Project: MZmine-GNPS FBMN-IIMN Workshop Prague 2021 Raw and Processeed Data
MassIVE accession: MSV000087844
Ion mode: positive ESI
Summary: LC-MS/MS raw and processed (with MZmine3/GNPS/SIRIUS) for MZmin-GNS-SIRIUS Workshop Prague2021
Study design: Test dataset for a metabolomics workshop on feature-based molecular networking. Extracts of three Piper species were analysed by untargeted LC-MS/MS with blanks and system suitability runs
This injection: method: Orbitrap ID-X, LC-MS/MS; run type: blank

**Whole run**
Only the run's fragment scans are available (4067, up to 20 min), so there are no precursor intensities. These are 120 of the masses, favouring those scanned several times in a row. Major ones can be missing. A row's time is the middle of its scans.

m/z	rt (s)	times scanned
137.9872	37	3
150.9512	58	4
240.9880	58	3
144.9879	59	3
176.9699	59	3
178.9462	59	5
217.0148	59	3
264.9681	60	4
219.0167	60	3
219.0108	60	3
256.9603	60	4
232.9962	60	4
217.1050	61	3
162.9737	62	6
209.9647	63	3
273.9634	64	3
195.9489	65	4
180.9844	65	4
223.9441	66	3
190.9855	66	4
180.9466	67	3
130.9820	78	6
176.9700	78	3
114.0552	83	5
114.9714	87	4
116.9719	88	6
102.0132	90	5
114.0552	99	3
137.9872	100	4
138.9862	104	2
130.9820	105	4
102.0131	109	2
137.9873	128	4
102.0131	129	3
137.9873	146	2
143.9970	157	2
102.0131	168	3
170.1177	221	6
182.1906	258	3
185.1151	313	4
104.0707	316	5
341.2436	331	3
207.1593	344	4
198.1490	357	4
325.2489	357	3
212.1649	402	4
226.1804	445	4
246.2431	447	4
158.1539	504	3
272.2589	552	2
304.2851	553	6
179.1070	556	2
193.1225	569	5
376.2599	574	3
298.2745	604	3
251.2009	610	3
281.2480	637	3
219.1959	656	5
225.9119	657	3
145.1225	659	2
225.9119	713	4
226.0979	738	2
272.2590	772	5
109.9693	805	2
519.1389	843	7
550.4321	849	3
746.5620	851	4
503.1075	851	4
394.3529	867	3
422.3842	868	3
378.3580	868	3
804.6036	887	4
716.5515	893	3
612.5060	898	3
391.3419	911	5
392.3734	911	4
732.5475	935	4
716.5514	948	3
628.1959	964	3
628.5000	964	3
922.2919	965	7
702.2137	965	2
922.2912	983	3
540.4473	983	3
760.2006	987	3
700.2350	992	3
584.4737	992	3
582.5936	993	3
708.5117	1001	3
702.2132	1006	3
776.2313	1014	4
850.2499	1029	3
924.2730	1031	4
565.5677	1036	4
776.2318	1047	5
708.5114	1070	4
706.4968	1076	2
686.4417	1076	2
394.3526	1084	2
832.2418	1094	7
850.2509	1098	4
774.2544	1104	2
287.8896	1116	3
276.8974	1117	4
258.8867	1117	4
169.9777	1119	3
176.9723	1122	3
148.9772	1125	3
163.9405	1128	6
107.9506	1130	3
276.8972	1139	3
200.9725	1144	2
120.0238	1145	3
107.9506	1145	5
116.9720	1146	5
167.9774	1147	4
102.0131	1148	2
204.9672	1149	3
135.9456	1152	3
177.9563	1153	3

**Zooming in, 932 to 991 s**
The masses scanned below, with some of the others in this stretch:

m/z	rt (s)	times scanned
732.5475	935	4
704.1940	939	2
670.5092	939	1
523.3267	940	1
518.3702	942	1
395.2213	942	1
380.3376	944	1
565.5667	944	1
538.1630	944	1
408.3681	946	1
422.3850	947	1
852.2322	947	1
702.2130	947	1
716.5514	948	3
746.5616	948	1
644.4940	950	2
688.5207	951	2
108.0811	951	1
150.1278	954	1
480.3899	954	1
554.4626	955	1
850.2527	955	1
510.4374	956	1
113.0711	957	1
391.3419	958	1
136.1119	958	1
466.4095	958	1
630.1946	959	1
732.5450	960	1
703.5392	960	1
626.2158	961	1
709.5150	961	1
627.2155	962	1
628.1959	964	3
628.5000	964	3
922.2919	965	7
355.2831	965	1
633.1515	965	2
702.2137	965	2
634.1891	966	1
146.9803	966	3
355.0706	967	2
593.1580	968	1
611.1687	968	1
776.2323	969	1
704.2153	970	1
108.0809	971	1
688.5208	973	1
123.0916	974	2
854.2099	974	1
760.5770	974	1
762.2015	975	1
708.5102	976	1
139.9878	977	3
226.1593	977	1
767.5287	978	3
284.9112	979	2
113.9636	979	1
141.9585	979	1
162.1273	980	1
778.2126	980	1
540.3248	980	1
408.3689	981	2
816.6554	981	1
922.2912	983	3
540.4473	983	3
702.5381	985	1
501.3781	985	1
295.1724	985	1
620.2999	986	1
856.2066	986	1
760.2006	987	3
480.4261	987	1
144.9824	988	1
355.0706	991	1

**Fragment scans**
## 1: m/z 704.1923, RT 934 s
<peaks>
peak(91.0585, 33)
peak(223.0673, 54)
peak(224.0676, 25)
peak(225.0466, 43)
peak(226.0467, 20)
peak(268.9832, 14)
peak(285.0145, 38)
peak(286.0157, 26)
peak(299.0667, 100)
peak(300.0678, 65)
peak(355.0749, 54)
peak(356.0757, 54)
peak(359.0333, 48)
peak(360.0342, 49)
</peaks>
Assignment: Reads as siloxane background ion.

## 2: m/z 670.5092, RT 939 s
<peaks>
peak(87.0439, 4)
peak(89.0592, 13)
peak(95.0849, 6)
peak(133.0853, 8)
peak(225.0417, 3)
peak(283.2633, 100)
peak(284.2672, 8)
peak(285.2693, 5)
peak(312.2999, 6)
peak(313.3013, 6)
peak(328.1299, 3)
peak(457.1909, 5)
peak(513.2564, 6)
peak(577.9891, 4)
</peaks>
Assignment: [M+NH4]+ of C34H68O11; a weak lead is CCCCCCCCCCCCCCCC(=O)OCCOCCOCCOCCOCCOCCOCCOCCOCCO or something close to it.
Fragment ions: m/z 89.0592 C4H9O2+; m/z 95.0849 C7H11+; m/z 133.0853 C6H13O3+; m/z 283.2633 C18H35O2+

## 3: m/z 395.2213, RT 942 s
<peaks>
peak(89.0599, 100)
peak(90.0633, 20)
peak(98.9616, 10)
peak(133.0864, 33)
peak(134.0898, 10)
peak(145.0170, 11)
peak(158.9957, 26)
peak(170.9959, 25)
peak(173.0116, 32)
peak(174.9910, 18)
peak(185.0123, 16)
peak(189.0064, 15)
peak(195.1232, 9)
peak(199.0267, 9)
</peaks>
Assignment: Unassigned.

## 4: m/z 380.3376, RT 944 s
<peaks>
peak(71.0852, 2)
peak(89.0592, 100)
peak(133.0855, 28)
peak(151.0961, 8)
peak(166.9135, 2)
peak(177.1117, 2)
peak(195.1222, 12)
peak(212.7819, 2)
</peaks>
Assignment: Likely 3,6,9,12-Tetraoxatetracosan-1-ol, CCCCCCCCCCCCOCCOCCOCCOCCO or a close isomer (C20H42O5, [M+NH4]+).
Candidates for C20H42O5 [M+NH4]+, with the chance of each: 3,6,9,12-Tetraoxatetracosan-1-ol, CCCCCCCCCCCCOCCOCCOCCOCCO: 0.34; 2-[2-[2-(2-dodecan-2-yloxyethoxy)ethoxy]ethoxy]ethanol, CCCCCCCCCCC(C)OCCOCCOCCOCCO: 0.09; 2-[2-[2-(2-dodecan-3-yloxyethoxy)ethoxy]ethoxy]ethanol, CCCCCCCCCC(CC)OCCOCCOCCOCCO: 0.06; something else: 0.51
Fragment ions: m/z 151.0961 C6H15O4+; m/z 195.1222 C8H19O5+ (loss of C12H27N)

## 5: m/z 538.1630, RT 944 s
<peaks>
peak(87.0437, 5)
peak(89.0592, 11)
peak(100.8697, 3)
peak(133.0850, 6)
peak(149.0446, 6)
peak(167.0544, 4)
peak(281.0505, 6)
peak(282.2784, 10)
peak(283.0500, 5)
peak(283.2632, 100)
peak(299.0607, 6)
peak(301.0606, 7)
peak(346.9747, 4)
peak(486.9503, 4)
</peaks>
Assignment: No confident match or formula.

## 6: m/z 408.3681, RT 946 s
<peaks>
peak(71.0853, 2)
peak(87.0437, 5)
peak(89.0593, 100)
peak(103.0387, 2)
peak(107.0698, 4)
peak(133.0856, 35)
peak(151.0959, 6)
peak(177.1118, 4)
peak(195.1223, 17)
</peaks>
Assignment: Ion C22H50NO5+, likely [M+NH4]+ of C22H46O5; structure open. Likely class: Organooxygen compounds.
Candidates for C22H46O5 [M+NH4]+, with the chance of each: 2-[2-[2-(2-tetradecoxyethoxy)ethoxy]ethoxy]ethanol, CCCCCCCCCCCCCCOCCOCCOCCOCCO: 0.58; something else: 0.42
Fragment ions: m/z 87.0437 C4H7O2+; m/z 151.0959 C6H15O4+; m/z 195.1223 C8H19O5+

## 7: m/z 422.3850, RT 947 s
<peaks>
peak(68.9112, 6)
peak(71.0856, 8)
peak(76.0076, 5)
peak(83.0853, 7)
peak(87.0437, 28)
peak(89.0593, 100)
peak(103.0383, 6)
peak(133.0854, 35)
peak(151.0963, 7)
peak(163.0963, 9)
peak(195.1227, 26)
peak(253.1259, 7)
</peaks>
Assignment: Ion C23H52NO5+, likely [M+NH4]+ of C23H48O5; structure open.
Candidates for C23H48O5 [M+NH4]+, with the chance of each: 2-[2-[2-(2-pentadecoxyethoxy)ethoxy]ethoxy]ethanol, CCCCCCCCCCCCCCCOCCOCCOCCOCCO: 0.43; something else: 0.57
Fragment ions: m/z 71.0856 C5H11+; m/z 83.0853 C6H11+; m/z 87.0437 C4H7O2+; m/z 103.0383 C4H7O3+; m/z 151.0963 C6H15O4+; m/z 163.0963 C7H15O4+; m/z 195.1227 C8H19O5+

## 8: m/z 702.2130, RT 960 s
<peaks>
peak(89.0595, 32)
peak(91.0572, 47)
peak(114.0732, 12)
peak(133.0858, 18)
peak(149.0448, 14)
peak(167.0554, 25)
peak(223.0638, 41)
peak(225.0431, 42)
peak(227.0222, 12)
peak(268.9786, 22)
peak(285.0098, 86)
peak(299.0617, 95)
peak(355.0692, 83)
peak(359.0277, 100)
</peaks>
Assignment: Reads as siloxane background ion.

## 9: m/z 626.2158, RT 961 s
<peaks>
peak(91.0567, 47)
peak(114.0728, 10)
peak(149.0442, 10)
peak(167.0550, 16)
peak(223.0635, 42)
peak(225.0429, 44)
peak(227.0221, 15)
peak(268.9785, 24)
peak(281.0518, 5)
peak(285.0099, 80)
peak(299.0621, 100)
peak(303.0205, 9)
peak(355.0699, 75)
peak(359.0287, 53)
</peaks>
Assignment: Reads as siloxane background ion.

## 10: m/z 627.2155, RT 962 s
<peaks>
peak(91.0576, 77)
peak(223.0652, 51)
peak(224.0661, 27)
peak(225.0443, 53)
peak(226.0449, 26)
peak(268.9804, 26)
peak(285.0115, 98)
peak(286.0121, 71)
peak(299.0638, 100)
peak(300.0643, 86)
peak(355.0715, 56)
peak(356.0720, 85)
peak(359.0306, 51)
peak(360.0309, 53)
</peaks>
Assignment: Reads as siloxane background ion.

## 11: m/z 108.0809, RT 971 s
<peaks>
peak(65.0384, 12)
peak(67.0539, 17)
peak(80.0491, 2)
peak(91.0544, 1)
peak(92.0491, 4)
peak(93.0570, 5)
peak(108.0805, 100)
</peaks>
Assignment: Composition C7H10N+; not identified further.
Fragment ions: m/z 65.0384 C5H5+ (loss of C2H5N); m/z 67.0539 C5H7+ (loss of C2H3N); m/z 80.0491 C5H6N+ (loss of C2H4); m/z 91.0544 C7H7+ (loss of NH3); m/z 92.0491 C6H6N+ (loss of CH4); m/z 93.0570 C6H7N+•; m/z 108.0805 precursor

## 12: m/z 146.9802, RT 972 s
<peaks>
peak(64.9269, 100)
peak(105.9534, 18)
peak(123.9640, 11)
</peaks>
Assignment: Reads as inorganic or metal-containing ion.

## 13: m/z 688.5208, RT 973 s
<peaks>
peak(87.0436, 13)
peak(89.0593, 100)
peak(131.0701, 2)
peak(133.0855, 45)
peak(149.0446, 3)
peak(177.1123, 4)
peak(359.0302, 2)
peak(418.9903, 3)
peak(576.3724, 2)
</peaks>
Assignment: Ion C34H74NO12+, likely [M+NH4]+ of C34H70O12; structure open. Likely class: Organooxygen compounds.
Candidates for C34H70O12 [M+NH4]+, with the chance of each: CCCCCCCCCCCCOCCOCCOCCOCCOCCOCCOCCOCCOCCOCCOCCO: 0.36; CCCCCCCCCCC(C)OCCOCCOCCOCCOCCOCCOCCOCCOCCOCCOCCO (in silico): 0.04; something else: 0.60
Fragment ions: m/z 87.0436 C4H7O2+; m/z 89.0593 C4H9O2+; m/z 133.0855 C6H13O3+

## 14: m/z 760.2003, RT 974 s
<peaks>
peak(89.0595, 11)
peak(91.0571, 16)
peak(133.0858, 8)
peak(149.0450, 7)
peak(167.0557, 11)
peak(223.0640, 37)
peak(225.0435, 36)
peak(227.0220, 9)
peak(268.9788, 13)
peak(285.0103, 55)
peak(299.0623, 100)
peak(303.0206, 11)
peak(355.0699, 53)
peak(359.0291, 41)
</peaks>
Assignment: Reads as siloxane background ion.

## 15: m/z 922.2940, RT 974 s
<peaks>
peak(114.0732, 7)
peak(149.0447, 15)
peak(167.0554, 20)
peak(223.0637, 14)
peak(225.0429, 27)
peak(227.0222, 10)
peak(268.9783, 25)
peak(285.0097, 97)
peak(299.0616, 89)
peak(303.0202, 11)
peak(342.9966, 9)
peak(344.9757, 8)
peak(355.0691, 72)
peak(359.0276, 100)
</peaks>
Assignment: Reads as siloxane background ion.

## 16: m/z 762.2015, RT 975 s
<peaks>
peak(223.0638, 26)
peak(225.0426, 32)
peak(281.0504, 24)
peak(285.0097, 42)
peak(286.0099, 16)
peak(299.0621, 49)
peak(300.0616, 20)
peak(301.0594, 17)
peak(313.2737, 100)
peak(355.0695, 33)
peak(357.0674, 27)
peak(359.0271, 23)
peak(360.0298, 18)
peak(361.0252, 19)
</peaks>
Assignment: Unassigned.

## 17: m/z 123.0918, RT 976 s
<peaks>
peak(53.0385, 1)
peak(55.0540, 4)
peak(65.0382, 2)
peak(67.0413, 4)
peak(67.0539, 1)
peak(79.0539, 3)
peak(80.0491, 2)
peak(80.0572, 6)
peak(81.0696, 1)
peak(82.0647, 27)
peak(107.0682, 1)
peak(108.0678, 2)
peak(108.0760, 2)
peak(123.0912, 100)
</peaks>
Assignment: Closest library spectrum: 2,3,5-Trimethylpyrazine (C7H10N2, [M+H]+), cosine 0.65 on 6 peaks; too weak to name it. Tentative formulas, best first: C7H11N2+, score 0.88. The first would be C7H10N2 as [M+H]+. If C7H11N2+: assigned ions: 82.0647 C5H8N+, 81.0696 C6H9+, 80.0491 C5H6N+, 79.0539 C6H7+, 67.0539 C5H7+, 65.0382 C5H5+, 55.0540 C4H7+, 53.0385 C4H5+.

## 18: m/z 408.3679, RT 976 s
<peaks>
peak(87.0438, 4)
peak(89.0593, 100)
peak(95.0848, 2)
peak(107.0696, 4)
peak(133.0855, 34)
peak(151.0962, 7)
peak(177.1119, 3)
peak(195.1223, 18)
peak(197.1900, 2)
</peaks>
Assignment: Ion C22H50NO5+, likely [M+NH4]+ of C22H46O5; structure open.
Candidates for C22H46O5 [M+NH4]+, with the chance of each: 2-[2-[2-(2-tetradecoxyethoxy)ethoxy]ethoxy]ethanol, CCCCCCCCCCCCCCOCCOCCOCCOCCO: 0.58; something else: 0.42
Fragment ions: m/z 87.0438 C4H7O2+; m/z 151.0962 C6H15O4+; m/z 195.1223 C8H19O5+

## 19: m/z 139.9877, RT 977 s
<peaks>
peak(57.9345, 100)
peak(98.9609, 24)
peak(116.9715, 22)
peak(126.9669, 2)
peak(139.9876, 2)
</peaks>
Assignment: Reads as inorganic or metal-containing ion.

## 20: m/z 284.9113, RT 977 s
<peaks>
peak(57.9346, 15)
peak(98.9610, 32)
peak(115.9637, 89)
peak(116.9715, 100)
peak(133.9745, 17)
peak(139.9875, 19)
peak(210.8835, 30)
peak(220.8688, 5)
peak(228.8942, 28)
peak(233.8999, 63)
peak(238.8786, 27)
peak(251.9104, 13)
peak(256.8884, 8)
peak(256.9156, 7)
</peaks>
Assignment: Reads as inorganic or metal-containing ion.

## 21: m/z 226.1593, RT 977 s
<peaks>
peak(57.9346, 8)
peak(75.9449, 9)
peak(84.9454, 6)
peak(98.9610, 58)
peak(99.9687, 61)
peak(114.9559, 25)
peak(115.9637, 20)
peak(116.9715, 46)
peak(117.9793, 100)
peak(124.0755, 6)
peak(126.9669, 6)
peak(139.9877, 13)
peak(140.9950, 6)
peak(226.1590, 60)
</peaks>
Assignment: No confident match or formula.

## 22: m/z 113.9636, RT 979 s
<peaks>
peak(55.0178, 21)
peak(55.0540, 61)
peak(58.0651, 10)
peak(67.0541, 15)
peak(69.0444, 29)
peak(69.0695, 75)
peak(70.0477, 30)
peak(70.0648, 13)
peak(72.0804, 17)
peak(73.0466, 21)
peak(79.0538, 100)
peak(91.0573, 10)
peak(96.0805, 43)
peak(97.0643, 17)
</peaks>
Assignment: No confident match or formula.

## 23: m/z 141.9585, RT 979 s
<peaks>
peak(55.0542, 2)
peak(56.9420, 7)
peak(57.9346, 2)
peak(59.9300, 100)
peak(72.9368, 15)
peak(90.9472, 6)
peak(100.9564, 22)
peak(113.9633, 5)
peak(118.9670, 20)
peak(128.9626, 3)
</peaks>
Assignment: Reads as inorganic or metal-containing ion.

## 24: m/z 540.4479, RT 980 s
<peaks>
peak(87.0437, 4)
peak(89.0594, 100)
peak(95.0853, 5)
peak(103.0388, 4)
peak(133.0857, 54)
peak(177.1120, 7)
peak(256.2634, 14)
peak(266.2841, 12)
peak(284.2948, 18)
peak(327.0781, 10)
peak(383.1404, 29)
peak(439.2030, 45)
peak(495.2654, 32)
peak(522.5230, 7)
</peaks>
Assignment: Best ion formula, uncertain: C28H62NO8+.
Candidates for C28H58O8 [M+NH4]+, with the chance of each: CCCCCCCCCCCCCCOCCOCCOCCOCCOCCOCCOCCO: 0.38; something else: 0.62
Fragment ions: m/z 87.0437 C4H7O2+; m/z 95.0853 C7H11+; m/z 103.0388 C4H7O3+; m/z 256.2634 C16H34NO+; m/z 266.2841 C18H36N+; m/z 284.2948 C18H38NO+

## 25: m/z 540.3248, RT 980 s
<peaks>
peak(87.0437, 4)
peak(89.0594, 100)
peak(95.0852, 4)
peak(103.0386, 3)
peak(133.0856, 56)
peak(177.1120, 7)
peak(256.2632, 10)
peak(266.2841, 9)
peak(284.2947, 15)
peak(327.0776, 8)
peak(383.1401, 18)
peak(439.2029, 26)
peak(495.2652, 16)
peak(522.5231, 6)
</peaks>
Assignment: Losses from the precursor: C2H7N to 495.2652.

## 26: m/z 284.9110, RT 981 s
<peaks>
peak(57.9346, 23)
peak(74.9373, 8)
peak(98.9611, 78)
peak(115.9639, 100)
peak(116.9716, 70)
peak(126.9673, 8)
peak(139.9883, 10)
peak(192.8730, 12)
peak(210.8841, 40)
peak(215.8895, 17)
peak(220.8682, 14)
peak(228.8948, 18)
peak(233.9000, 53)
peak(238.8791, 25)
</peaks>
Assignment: Reads as inorganic or metal-containing ion.

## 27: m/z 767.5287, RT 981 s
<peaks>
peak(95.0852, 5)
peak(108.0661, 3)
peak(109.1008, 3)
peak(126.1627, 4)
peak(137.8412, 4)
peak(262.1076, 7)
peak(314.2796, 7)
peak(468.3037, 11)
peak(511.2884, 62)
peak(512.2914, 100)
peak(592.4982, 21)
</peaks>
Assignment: Composition C41H76NaO11+; not identified further. This scan alone may not settle the call.

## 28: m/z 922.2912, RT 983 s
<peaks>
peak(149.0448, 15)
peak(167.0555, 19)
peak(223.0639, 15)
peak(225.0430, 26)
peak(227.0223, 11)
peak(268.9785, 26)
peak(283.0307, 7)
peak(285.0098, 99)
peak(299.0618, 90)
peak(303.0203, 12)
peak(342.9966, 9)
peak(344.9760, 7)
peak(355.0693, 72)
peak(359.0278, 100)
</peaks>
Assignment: Reads as siloxane background ion.

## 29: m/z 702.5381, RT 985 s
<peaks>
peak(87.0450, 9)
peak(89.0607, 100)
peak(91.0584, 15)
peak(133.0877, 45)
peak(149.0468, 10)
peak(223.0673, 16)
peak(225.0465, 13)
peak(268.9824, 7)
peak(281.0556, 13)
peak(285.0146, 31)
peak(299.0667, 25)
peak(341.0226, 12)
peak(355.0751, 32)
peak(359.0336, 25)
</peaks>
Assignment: Best ion formula, uncertain: C35H76NO12+. This scan alone may not settle the call.

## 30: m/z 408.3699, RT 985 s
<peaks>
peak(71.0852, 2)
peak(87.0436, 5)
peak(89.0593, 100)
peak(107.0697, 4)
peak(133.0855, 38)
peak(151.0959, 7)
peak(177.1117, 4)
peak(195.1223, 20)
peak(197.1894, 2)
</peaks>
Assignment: Ion C22H50NO5+, likely [M+NH4]+ of C22H46O5; structure open.
Candidates for C22H46O5 [M+NH4]+, with the chance of each: 2-[2-[2-(2-tetradecoxyethoxy)ethoxy]ethoxy]ethanol, CCCCCCCCCCCCCCOCCOCCOCCOCCO: 0.58; something else: 0.42
Fragment ions: m/z 87.0436 C4H7O2+; m/z 107.0697 C4H11O3+; m/z 151.0959 C6H15O4+; m/z 195.1223 C8H19O5+

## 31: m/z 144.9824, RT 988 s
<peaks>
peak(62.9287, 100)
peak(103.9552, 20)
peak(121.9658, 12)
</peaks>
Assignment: Reads as inorganic or metal-containing ion.

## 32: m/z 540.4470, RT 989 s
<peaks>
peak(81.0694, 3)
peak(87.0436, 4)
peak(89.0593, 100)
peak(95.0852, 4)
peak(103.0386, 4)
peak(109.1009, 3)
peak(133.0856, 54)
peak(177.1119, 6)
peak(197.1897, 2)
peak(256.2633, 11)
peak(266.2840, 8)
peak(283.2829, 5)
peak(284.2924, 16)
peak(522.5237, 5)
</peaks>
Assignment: Ion C28H62NO8+, likely [M+NH4]+ of C28H58O8; structure open.
Candidates for C28H58O8 [M+NH4]+, with the chance of each: CCCCCCCCCCCCCCOCCOCCOCCOCCOCCOCCOCCO: 0.20; CCCCCCCCCCCCC(C)OCCOCCOCCOCCOCCOCCOCCO (in silico): 0.08; something else: 0.72
Fragment ions: m/z 87.0436 C4H7O2+; m/z 256.2633 C16H34NO+; m/z 266.2840 C18H36N+

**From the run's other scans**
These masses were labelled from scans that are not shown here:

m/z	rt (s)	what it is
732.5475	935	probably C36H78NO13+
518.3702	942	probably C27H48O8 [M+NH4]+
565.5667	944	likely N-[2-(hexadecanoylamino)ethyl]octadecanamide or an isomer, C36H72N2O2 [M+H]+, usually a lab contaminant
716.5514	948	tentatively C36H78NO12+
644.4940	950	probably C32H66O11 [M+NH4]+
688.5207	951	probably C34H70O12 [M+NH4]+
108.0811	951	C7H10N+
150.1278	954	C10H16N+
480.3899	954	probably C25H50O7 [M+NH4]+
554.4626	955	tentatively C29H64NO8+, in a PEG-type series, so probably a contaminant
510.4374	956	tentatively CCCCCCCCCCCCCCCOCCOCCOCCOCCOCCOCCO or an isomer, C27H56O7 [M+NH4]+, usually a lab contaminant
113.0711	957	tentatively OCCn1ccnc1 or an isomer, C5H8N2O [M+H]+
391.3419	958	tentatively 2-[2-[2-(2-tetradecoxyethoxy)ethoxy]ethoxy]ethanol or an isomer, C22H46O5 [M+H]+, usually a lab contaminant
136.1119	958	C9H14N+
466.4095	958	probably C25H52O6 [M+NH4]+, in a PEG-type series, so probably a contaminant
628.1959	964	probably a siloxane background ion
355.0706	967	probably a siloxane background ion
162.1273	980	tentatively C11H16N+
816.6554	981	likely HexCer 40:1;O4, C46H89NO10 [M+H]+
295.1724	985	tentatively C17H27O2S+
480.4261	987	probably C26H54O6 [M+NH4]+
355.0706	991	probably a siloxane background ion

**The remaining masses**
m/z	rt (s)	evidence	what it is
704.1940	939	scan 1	probably a siloxane background ion
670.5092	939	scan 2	tentatively CCCCCCCCCCCCCCCC(=O)OCCOCCOCCOCCOCCOCCOCCOCCOCCO or an isomer, C34H68O11 [M+NH4]+, usually a lab contaminant
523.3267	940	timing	probably [M+Na]+ of the molecule that gives 518.3702 (C27H48O8)
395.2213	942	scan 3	unknown
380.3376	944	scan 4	likely 3,6,9,12-Tetraoxatetracosan-1-ol or an isomer, C20H42O5 [M+NH4]+, usually a lab contaminant
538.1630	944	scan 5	unknown
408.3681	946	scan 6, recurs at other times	probably C22H46O5 [M+NH4]+ (perhaps background, or a peak's tail)
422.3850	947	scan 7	probably C23H48O5 [M+NH4]+
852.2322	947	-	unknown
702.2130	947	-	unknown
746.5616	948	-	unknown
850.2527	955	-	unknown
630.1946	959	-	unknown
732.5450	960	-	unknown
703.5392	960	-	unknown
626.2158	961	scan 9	probably a siloxane background ion
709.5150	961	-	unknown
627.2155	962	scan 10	probably a siloxane background ion
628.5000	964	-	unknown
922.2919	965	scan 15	probably a siloxane background ion
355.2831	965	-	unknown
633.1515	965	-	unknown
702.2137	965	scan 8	probably a siloxane background ion
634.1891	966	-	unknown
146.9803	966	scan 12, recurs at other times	probably an inorganic or metal-containing ion (perhaps background, or a peak's tail)
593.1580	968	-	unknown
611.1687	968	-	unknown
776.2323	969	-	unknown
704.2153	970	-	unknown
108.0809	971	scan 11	C7H10N+
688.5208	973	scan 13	probably C34H70O12 [M+NH4]+
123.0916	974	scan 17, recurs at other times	unknown (perhaps background, or a peak's tail)
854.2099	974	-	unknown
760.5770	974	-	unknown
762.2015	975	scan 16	unknown
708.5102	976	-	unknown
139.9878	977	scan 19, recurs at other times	probably an inorganic or metal-containing ion (perhaps background, or a peak's tail)
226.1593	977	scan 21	unknown
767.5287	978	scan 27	probably C41H76NaO11+
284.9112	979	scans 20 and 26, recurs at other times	probably an inorganic or metal-containing ion (perhaps background, or a peak's tail)
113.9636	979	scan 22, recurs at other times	unknown (perhaps background, or a peak's tail)
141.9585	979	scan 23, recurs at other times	probably an inorganic or metal-containing ion (perhaps background, or a peak's tail)
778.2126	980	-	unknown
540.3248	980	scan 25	unknown
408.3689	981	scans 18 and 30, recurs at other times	probably C22H46O5 [M+NH4]+ (perhaps background, or a peak's tail)
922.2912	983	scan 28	probably a siloxane background ion
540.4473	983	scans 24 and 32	probably C28H58O8 [M+NH4]+
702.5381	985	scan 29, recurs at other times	tentatively C35H76NO12+ (perhaps background, or a peak's tail)
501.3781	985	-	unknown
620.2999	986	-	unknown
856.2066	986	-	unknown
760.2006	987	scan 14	probably a siloxane background ion
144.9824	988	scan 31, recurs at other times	probably an inorganic or metal-containing ion (perhaps background, or a peak's tail)

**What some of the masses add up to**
- At 942 s, 2 masses probably come from one molecule, C27H48O8: 518.3702 [M+NH4]+ and 523.3267 [M+Na]+.